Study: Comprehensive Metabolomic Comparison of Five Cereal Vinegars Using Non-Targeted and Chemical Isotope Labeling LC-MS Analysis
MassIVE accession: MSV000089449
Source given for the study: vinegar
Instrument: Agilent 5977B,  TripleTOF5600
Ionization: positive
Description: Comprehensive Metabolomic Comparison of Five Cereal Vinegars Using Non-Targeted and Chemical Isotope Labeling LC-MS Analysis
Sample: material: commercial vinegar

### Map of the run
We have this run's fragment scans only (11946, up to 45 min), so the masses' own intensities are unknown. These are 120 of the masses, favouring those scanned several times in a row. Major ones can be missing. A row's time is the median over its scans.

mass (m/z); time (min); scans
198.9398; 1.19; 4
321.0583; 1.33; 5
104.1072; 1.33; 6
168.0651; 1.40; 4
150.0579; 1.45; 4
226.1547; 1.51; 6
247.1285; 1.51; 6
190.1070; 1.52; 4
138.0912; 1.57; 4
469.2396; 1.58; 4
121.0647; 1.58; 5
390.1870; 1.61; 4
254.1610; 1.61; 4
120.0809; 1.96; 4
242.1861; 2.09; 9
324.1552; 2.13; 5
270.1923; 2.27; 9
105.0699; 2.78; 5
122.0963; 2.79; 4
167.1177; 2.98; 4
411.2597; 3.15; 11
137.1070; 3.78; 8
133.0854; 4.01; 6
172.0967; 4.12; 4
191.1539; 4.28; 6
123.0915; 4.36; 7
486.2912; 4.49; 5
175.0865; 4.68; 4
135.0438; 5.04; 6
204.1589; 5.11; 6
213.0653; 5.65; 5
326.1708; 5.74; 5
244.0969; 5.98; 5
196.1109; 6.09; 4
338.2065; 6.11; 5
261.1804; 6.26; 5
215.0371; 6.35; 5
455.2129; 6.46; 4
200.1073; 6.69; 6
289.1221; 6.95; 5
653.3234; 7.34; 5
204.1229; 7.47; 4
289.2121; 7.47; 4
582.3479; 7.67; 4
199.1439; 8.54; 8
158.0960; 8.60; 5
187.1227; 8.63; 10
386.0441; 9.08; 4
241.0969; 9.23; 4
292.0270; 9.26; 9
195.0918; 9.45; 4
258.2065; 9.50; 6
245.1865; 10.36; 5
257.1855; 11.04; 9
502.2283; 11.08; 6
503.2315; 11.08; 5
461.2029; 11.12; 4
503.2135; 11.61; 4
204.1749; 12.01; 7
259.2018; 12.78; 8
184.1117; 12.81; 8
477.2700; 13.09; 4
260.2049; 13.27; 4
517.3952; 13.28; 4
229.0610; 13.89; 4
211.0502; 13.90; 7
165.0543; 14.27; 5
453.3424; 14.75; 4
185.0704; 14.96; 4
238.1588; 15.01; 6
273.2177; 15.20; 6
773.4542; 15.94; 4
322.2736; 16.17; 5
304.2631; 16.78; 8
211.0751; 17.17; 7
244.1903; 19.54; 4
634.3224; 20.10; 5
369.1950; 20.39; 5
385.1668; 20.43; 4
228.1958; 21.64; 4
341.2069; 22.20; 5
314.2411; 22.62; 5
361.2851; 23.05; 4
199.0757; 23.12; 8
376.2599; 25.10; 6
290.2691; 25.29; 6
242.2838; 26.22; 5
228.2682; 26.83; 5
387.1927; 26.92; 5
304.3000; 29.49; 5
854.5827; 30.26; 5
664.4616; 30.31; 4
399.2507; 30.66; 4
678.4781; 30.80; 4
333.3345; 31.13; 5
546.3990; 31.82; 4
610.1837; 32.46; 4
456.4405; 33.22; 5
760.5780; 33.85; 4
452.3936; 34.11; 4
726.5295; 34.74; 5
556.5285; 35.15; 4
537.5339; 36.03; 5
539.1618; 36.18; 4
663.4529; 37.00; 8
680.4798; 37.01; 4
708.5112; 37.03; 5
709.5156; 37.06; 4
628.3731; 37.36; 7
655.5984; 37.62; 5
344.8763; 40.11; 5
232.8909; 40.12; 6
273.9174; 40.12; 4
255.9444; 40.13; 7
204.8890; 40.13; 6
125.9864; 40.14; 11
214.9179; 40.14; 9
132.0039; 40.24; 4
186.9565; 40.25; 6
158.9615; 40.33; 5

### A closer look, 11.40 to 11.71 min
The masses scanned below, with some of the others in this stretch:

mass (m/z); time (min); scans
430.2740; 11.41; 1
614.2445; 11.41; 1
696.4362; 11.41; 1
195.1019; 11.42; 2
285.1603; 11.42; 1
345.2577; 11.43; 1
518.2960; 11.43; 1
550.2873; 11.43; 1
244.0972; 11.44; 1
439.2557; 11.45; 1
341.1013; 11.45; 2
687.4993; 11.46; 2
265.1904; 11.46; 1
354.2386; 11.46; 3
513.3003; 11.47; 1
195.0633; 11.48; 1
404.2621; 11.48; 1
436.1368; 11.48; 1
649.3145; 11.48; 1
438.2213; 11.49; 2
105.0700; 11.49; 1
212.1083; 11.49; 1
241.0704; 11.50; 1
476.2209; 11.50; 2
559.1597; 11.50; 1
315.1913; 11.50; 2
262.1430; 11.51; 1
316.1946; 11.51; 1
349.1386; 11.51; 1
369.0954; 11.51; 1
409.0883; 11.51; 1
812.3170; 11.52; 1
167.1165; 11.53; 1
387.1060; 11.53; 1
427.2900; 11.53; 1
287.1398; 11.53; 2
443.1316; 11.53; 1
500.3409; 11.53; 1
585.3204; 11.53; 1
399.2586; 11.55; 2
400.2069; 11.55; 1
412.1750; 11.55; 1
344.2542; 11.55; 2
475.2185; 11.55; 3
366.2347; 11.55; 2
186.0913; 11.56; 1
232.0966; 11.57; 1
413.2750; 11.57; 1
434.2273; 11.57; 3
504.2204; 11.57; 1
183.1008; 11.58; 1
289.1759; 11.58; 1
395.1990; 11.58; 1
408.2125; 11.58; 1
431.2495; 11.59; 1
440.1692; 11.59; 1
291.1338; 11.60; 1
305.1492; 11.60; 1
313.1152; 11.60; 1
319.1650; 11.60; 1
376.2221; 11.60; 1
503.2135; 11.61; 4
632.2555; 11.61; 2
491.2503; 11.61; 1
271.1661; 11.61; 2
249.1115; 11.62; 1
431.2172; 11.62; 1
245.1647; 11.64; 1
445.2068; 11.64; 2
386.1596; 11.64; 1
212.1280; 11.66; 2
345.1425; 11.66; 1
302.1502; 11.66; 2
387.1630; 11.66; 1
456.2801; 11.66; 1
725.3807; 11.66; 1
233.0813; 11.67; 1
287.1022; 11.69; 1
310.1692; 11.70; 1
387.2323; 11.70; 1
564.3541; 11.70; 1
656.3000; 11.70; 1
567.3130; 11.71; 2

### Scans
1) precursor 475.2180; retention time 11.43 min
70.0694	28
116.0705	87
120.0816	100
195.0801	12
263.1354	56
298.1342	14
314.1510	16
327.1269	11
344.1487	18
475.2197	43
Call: Likely formula C23H30N4O7 ([M+H]+, ion C23H31N4O7+).
Peaks:
- 475.2197 = C23H31N4O7+ (precursor)
- 314.1510 = C17H20N3O3+
- 298.1342 = C20H16N3+
- 263.1354 = C9H19N4O5+
- 195.0801 = C14H11O+
- 120.0816 = C8H10N+
- 116.0705 = C5H10NO2+
Chance of each structure for C23H32N4O8 [M+H-H2O]+:
- CC(O)C(NC(=O)C(N)CCC(=O)O)C(=O)NC(Cc1ccccc1)C(=O)N1CCCC1C(=O)O (in silico), p=13%
- not listed, p=87%

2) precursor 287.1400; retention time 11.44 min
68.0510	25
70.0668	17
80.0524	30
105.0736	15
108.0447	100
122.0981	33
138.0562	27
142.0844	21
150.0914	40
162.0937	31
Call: By mass alone: 138.0562 C7H8NO2+.

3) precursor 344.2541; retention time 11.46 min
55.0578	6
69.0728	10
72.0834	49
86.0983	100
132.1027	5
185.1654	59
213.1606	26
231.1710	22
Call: Tentative composition C17H34N3O4+. This spectrum alone may not be enough to confirm it. Much of the strong signal is not assigned to this ion.

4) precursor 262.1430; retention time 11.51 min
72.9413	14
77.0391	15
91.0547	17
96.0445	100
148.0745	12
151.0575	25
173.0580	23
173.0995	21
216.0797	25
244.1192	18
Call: Likely formula C15H19NO3 ([M+H]+, ion C15H20NO3+).
Peaks:
- 216.0797 = C13H12O3+•
- 96.0445 = C5H6NO+
- 91.0547 = C7H7+
- 77.0391 = C6H5+

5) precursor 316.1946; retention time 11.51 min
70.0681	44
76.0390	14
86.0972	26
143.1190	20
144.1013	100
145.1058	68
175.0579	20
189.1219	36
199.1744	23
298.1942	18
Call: Tentative composition C15H27N2O5+. The selected precursor is its M+1 isotope peak.

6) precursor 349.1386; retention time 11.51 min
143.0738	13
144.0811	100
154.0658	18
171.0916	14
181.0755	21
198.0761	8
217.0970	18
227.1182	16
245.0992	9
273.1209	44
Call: Precursor loses C5H8O4 to 217.0970. By mass alone: 171.0916 C11H11N2+, 144.0811 C10H10N+.

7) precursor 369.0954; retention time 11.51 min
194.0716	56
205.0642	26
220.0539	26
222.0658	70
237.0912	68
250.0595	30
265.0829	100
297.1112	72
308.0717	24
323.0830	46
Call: Tentative composition C20H17O7+.

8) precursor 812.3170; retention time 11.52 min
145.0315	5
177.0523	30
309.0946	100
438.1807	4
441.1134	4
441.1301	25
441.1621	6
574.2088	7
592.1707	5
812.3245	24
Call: Tentative composition C34H54NO21+.

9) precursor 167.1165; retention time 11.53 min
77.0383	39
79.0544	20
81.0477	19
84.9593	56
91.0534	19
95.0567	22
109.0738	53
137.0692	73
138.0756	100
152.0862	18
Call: Tentative composition C9H15N2O+. This spectrum alone may not be enough to confirm it. Much of the strong signal is not assigned to this ion.

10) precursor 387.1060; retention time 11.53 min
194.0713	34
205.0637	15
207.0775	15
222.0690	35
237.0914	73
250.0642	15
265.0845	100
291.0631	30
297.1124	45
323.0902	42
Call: Tentative composition C20H19O8+. This ion alone may not settle the call.
Peaks:
- 323.0902 = C19H15O5+
- 297.1124 = C18H17O4+
- 250.0642 = C16H10O3+•
- 237.0914 = C16H13O2+
- 222.0690 = C15H10O2+•

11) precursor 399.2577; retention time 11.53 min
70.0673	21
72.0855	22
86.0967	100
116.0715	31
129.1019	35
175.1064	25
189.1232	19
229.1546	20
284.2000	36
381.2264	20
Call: Tentative composition C19H35N4O5+. This scan alone may not settle the call.
Peaks:
- 381.2264 = C19H31N3O5+•
- 229.1546 = C11H21N2O3+
- 189.1232 = C8H17N2O3+
- 129.1019 = C6H13N2O+
- 116.0715 = C5H10NO2+
- 86.0967 = C5H12N+

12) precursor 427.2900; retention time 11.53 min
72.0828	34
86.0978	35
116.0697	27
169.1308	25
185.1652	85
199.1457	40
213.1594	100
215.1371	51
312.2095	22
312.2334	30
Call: Likely formula C21H38N4O5 ([M+H]+, ion C21H39N4O5+).
Peaks:
- 312.2334 = C19H28N4+•
- 312.2095 = C19H26N3O+
- 213.1594 = C11H21N2O2+
- 199.1457 = C10H19N2O2+
- 185.1652 = C10H21N2O+
Chance of each structure for C21H38N4O5 [M+H]+:
- CC(C)CC(N)C(=O)NC(C(=O)NC(C(=O)N1CCCC1C(=O)O)C(C)C)C(C)C (in silico), p=5%
- CCC(C)C(N)C(=O)NC(C(=O)NC(C(=O)N1CCCC1C(=O)O)C(C)C)C(C)C (in silico), p=5%
- not listed, p=90%

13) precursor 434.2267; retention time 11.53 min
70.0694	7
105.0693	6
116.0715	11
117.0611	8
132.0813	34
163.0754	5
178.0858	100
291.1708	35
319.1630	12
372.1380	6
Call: Likely formula C22H31N3O6 ([M+H]+, ion C22H32N3O6+). This scan alone may not settle the call.
Peaks:
- 291.1708 = C16H23N2O3+
- 178.0858 = C10H12NO2+
- 163.0754 = C10H11O2+
- 132.0813 = C9H10N+
- 116.0715 = C5H10NO2+
- 105.0693 = C8H9+

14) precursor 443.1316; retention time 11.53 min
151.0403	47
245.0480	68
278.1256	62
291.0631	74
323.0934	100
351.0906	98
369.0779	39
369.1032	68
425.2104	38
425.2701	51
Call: Unassigned.

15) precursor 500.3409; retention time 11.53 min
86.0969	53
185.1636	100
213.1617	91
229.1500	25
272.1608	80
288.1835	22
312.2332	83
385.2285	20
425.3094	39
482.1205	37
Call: Likely formula C24H45N5O6 ([M+H]+, ion C24H46N5O6+). This scan alone may not settle the call.
Peaks:
- 312.2332 = C21H30NO+
- 272.1608 = C12H22N3O4+
- 213.1617 = C11H21N2O2+
- 86.0969 = C5H12N+

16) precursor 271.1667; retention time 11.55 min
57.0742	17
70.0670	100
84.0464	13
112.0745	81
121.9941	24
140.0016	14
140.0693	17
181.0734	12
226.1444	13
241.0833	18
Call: Tentative composition C13H23N2O4+. This ion alone may not settle the call. Much of the strong signal is not assigned to this ion.

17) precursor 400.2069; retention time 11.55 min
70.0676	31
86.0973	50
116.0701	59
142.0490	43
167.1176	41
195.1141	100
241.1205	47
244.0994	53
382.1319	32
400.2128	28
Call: By mass alone: 116.0701 C5H10NO2+, 86.0973 C5H12N+. Often a marker: 86.0973 (leucine or isoleucine immonium); isomers are possible.

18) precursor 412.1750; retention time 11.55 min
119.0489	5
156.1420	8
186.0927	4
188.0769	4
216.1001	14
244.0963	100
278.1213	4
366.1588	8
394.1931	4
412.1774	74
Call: Tentative composition C23H26NO6+.
Peaks:
- 412.1774 = C23H26NO6+ (precursor)
- 244.0963 = C14H14NO3+
- 119.0489 = C8H7O+

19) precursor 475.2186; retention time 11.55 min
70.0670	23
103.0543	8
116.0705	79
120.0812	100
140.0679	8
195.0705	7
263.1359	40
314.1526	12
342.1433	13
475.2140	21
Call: Likely formula C23H30N4O7 ([M+H]+, ion C23H31N4O7+).
Peaks:
- 263.1359 = C9H19N4O5+
- 120.0812 = C8H10N+
- 116.0705 = C5H10NO2+
- 103.0543 = C8H7+
Chance of each structure for C23H32N4O8 [M+H-H2O]+:
- CC(O)C(NC(=O)C(N)CCC(=O)O)C(=O)NC(Cc1ccccc1)C(=O)N1CCCC1C(=O)O (in silico), p=13%
- not listed, p=87%

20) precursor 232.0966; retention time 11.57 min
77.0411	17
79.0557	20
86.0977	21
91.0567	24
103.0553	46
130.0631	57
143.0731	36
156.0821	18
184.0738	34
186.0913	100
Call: C13H14NO3+ fits the precursor's mass; [M+H]+ of C13H13NO3. Structure not assigned.
Peaks:
- 186.0913 = C12H12NO+
- 156.0821 = C11H10N+
- 143.0731 = C10H9N+•
- 103.0553 = C8H7+

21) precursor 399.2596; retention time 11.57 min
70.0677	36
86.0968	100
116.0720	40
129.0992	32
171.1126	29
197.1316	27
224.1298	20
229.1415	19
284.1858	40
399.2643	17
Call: Tentative composition C19H35N4O5+.
Peaks:
- 399.2643 = C19H35N4O5+ (precursor)
- 284.1858 = C15H26NO4+
- 224.1298 = C12H18NO3+
- 197.1316 = C15H17+
- 171.1126 = C8H15N2O2+
- 116.0720 = C5H10NO2+
- 86.0968 = C5H12N+
Chance of each structure for C19H34N4O5 [M+H]+:
- Ile-Gly-Leu-Pro, CCC(C)C(N)C(=O)NCC(=O)NC(CC(C)C)C(=O)N1CCCC1C(=O)O, p=10%
- not listed, p=90%

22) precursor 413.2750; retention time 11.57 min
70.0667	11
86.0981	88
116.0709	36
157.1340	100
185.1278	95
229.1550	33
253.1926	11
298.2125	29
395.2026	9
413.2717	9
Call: Tentatively CCC(C)C(N)C(=O)NC(CC(C)C)C(=O)NC(C)C(=O)N1CCCC1C(=O)O or a related isomer (C20H36N4O5, [M+H]+). Likely class: Polypeptides.
Peaks:
- 298.2125 = C15H28N3O3+
- 253.1926 = C14H25N2O2+
- 229.1550 = C11H21N2O3+
- 185.1278 = C9H17N2O2+
- 157.1340 = C8H17N2O+
- 116.0709 = C5H10NO2+

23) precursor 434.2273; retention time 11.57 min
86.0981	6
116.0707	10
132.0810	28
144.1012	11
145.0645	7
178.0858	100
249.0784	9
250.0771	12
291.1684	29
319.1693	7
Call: Likely formula C22H31N3O6 ([M+H]+, ion C22H32N3O6+).
Peaks:
- 178.0858 = C10H12NO2+
- 145.0645 = C10H9O+
- 144.1012 = C7H14NO2+
- 132.0810 = C9H10N+
- 116.0707 = C5H10NO2+

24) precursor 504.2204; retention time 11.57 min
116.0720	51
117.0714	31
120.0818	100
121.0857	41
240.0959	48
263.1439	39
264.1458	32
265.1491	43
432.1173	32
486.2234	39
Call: Tentative composition C24H31N4O8+. The selected precursor is its M+1 isotope peak.

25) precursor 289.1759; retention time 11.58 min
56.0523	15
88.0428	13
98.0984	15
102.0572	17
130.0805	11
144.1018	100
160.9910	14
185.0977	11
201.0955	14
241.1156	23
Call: Likely formula C13H24N2O5 ([M+H]+, ion C13H25N2O5+).

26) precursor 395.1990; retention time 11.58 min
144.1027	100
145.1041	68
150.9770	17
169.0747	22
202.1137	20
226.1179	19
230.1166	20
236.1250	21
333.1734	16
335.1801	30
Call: Likely formula C19H27N3O6 ([M+H]+, ion C19H28N3O6+). The selected precursor is its M+1 isotope peak.

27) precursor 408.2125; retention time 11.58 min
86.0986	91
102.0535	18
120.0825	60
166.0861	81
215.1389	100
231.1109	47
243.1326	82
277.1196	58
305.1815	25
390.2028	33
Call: Precursor loses H2O to 390.2028.

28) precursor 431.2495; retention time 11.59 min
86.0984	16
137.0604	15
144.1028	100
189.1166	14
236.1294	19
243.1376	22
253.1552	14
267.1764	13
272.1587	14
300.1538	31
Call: By mass alone: 144.1028 C7H14NO2+.

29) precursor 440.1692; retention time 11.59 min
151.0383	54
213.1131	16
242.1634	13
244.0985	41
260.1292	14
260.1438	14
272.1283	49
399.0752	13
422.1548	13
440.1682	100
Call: Tentative composition C24H26NO7+.
Peaks:
- 440.1682 = C24H26NO7+ (precursor)
- 272.1283 = C16H18NO3+
- 260.1438 = C19H18N+
- 260.1292 = C15H18NO3+
- 244.0985 = C14H14NO3+
- 213.1131 = C11H17O4+
- 151.0383 = C8H7O3+

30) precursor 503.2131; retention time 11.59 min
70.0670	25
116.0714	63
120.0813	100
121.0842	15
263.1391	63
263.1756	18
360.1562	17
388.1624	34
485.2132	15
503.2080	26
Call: Likely formula C24H30N4O8 ([M+H]+, ion C24H31N4O8+).
Peaks:
- 360.1562 = C18H22N3O5+
- 263.1756 = C15H23N2O2+
- 263.1391 = C14H19N2O3+
- 120.0813 = C8H10N+
- 116.0714 = C5H10NO2+
Chance of each structure for C24H30N4O8 [M+H]+:
- O=C(O)CCC(NC(=O)C1CCC(=O)N1)C(=O)NC(Cc1ccccc1)C(=O)N1CCCC1C(=O)O (in silico), p=11%
- not listed, p=89%

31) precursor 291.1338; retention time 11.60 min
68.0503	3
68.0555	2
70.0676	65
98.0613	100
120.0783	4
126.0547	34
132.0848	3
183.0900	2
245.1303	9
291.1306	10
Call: Likely formula C15H18N2O4 ([M+H]+, ion C15H19N2O4+).
Peaks:
- 245.1303 = C14H17N2O2+
- 126.0547 = C6H8NO2+
- 98.0613 = C5H8NO+
Chance of each structure for C15H18N2O4 [M+H]+:
- O=CN1CCCC1C(=O)NC(Cc1ccccc1)C(=O)O (in silico), p=19%
- O=C(CN1CCCC1=O)NC(Cc1ccccc1)C(=O)O, p=14%
- not listed, p=67%

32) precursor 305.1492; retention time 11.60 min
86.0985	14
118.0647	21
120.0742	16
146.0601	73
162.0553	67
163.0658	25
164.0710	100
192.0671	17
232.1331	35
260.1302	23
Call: Tentative formulas, best first: C16H21N2O4+ 0.55. The first would be C16H20N2O4 as [M+H]+. Assuming C16H21N2O4+: assigned product ions: 260.1302 C15H18NO3+, 232.1331 C14H18NO2+, 192.0671 C10H10NO3+, 164.0710 C9H10NO2+, 162.0553 C9H8NO2+, 146.0601 C9H8NO+, 118.0647 C8H8N+. Precursor loses CH3NO to 260.1302.

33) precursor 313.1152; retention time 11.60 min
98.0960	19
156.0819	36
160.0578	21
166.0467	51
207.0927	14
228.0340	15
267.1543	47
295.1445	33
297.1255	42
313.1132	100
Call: Comes out with scan 31, and together they fit one molecule, C15H18N2O4, as [M+H]+ there and [M+Na]+ here. From this scan alone: By mass alone: 156.0819 C11H10N+, 98.0960 C6H12N+.

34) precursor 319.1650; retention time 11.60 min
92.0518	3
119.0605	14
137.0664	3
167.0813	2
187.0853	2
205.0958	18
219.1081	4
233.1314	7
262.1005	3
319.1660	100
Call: Tentative composition C17H23N2O4+.

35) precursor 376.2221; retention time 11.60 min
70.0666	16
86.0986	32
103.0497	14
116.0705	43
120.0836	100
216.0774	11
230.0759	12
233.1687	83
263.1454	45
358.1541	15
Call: Likely formula C20H29N3O4 ([M+H]+, ion C20H30N3O4+).

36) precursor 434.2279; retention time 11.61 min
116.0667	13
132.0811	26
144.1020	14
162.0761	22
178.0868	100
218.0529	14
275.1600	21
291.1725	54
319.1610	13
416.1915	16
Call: Tentative composition C22H32N3O6+.
Peaks:
- 291.1725 = C16H23N2O3+
- 275.1600 = C12H23N2O5+
- 218.0529 = C7H10N2O6+•
- 178.0868 = C10H12NO2+
- 162.0761 = C6H12NO4+
- 144.1020 = C7H14NO2+
- 132.0811 = C9H10N+

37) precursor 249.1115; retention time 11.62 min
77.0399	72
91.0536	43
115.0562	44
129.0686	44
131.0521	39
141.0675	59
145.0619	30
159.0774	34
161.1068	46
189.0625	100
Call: Likely formula C14H16O4 ([M+H]+, ion C14H17O4+). Much of the strong signal is not assigned to this ion.

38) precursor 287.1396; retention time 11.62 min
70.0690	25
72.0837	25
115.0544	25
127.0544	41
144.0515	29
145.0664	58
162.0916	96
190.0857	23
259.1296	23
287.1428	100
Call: By mass alone: 127.0544 C10H7+, 115.0544 C9H7+.

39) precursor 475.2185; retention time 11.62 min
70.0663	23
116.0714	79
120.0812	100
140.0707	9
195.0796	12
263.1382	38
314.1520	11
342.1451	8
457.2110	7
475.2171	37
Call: Likely formula C23H30N4O7 ([M+H]+, ion C23H31N4O7+).
Peaks:
- 475.2171 = C23H31N4O7+ (precursor)
- 457.2110 = C23H29N4O6+
- 342.1451 = C18H20N3O4+
- 263.1382 = C14H19N2O3+
- 140.0707 = C7H10NO2+
- 120.0812 = C8H10N+
- 116.0714 = C5H10NO2+
- 70.0663 = C4H8N+
Chance of each structure for C23H32N4O8 [M+H-H2O]+:
- CC(O)C(NC(=O)C(N)CCC(=O)O)C(=O)NC(Cc1ccccc1)C(=O)N1CCCC1C(=O)O (in silico), p=13%
- not listed, p=87%

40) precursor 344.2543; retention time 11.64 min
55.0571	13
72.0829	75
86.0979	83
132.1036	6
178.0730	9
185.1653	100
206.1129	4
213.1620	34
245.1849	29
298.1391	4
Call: The ion is C17H34N3O4+. This ion alone may not settle the call.

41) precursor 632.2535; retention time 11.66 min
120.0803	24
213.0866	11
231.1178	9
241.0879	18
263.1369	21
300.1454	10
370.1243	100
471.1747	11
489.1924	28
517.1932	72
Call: Tentative composition C28H43N5NaO6S2+.
Peaks:
- 120.0803 = C8H10N+

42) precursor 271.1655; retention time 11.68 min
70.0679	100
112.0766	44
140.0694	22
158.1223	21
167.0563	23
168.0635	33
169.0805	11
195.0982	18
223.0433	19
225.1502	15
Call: By mass alone: 112.0766 C6H10NO+.

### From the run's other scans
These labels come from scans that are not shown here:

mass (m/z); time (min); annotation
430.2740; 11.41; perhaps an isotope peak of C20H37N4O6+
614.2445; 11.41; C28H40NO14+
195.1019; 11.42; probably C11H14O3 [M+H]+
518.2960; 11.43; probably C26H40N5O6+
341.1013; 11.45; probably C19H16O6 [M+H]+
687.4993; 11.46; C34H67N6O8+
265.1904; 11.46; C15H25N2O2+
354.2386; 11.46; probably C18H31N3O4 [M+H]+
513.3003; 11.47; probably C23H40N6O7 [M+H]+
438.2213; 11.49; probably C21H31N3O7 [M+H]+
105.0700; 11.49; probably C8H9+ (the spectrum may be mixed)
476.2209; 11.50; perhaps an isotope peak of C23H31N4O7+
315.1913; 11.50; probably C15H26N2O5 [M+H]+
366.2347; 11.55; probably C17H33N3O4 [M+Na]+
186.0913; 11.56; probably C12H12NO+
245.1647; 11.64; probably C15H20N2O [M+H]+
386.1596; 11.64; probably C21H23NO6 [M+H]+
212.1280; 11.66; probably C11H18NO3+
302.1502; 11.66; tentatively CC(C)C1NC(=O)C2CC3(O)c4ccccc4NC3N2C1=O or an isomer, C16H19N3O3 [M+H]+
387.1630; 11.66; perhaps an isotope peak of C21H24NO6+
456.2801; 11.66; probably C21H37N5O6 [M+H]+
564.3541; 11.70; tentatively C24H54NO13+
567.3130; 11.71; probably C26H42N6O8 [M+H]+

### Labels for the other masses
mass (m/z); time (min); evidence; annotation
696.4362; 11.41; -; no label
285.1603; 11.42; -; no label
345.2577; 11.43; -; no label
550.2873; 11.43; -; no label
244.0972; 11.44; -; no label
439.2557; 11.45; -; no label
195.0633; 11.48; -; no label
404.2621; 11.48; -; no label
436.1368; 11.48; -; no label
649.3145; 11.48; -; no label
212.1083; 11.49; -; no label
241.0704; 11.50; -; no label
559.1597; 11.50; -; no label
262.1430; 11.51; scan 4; probably C15H19NO3 [M+H]+
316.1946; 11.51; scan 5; perhaps an isotope peak of C15H27N2O5+
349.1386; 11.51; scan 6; no label
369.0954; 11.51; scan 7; tentatively C20H17O7+
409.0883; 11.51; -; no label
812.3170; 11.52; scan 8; tentatively C34H54NO21+
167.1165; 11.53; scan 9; tentatively C9H15N2O+ (the spectrum may be mixed)
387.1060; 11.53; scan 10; tentatively C20H19O8+
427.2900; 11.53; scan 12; probably C21H38N4O5 [M+H]+
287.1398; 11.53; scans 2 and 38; no label
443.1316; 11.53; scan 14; no label
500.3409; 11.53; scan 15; probably C24H45N5O6 [M+H]+
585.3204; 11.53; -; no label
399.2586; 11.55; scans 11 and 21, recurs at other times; tentatively C19H35N4O5+ (perhaps background, or a peak's tail)
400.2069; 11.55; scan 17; no label
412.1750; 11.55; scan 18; tentatively C23H26NO6+
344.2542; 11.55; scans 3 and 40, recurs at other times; tentatively C17H34N3O4+ (the spectrum may be mixed) (perhaps background, or a peak's tail)
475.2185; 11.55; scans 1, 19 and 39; probably C23H30N4O7 [M+H]+
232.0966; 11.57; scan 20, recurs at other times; probably C13H13NO3 [M+H]+ (perhaps background, or a peak's tail)
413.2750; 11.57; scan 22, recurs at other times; tentatively CCC(C)C(N)C(=O)NC(CC(C)C)C(=O)NC(C)C(=O)N1CCCC1C(=O)O or an isomer, C20H36N4O5 [M+H]+ (perhaps background, or a peak's tail)
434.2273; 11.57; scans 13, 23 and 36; probably C22H31N3O6 [M+H]+
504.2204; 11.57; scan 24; perhaps an isotope peak of C24H31N4O8+
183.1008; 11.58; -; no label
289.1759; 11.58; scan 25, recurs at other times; probably C13H24N2O5 [M+H]+ (perhaps background, or a peak's tail)
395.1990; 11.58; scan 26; perhaps an isotope peak of C19H28N3O6+
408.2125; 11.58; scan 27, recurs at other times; no label (perhaps background, or a peak's tail)
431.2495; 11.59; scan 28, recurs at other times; no label (perhaps background, or a peak's tail)
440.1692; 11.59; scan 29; tentatively C24H26NO7+
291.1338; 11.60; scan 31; probably C15H18N2O4 [M+H]+
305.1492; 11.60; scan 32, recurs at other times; no label (perhaps background, or a peak's tail)
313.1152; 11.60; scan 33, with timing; probably [M+Na]+ of the molecule that gives 291.1338 (C15H18N2O4)
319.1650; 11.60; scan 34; tentatively C17H23N2O4+
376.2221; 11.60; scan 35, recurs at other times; probably C20H29N3O4 [M+H]+ (perhaps background, or a peak's tail)
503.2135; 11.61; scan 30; probably C24H30N4O8 [M+H]+
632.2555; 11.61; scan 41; tentatively C28H43N5NaO6S2+
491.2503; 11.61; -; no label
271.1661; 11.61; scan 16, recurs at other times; tentatively C13H23N2O4+ (the spectrum may be mixed) (perhaps background, or a peak's tail)
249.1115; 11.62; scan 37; probably C14H16O4 [M+H]+ (the spectrum may be mixed)
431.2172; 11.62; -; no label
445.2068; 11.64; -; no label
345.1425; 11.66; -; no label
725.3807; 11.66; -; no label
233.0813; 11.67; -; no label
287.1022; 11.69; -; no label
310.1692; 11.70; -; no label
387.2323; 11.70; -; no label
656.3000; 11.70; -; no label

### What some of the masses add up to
- At 11.60 min, 2 masses probably come from one molecule, C15H18N2O4: 291.1338 [M+H]+ and 313.1152 [M+Na]+.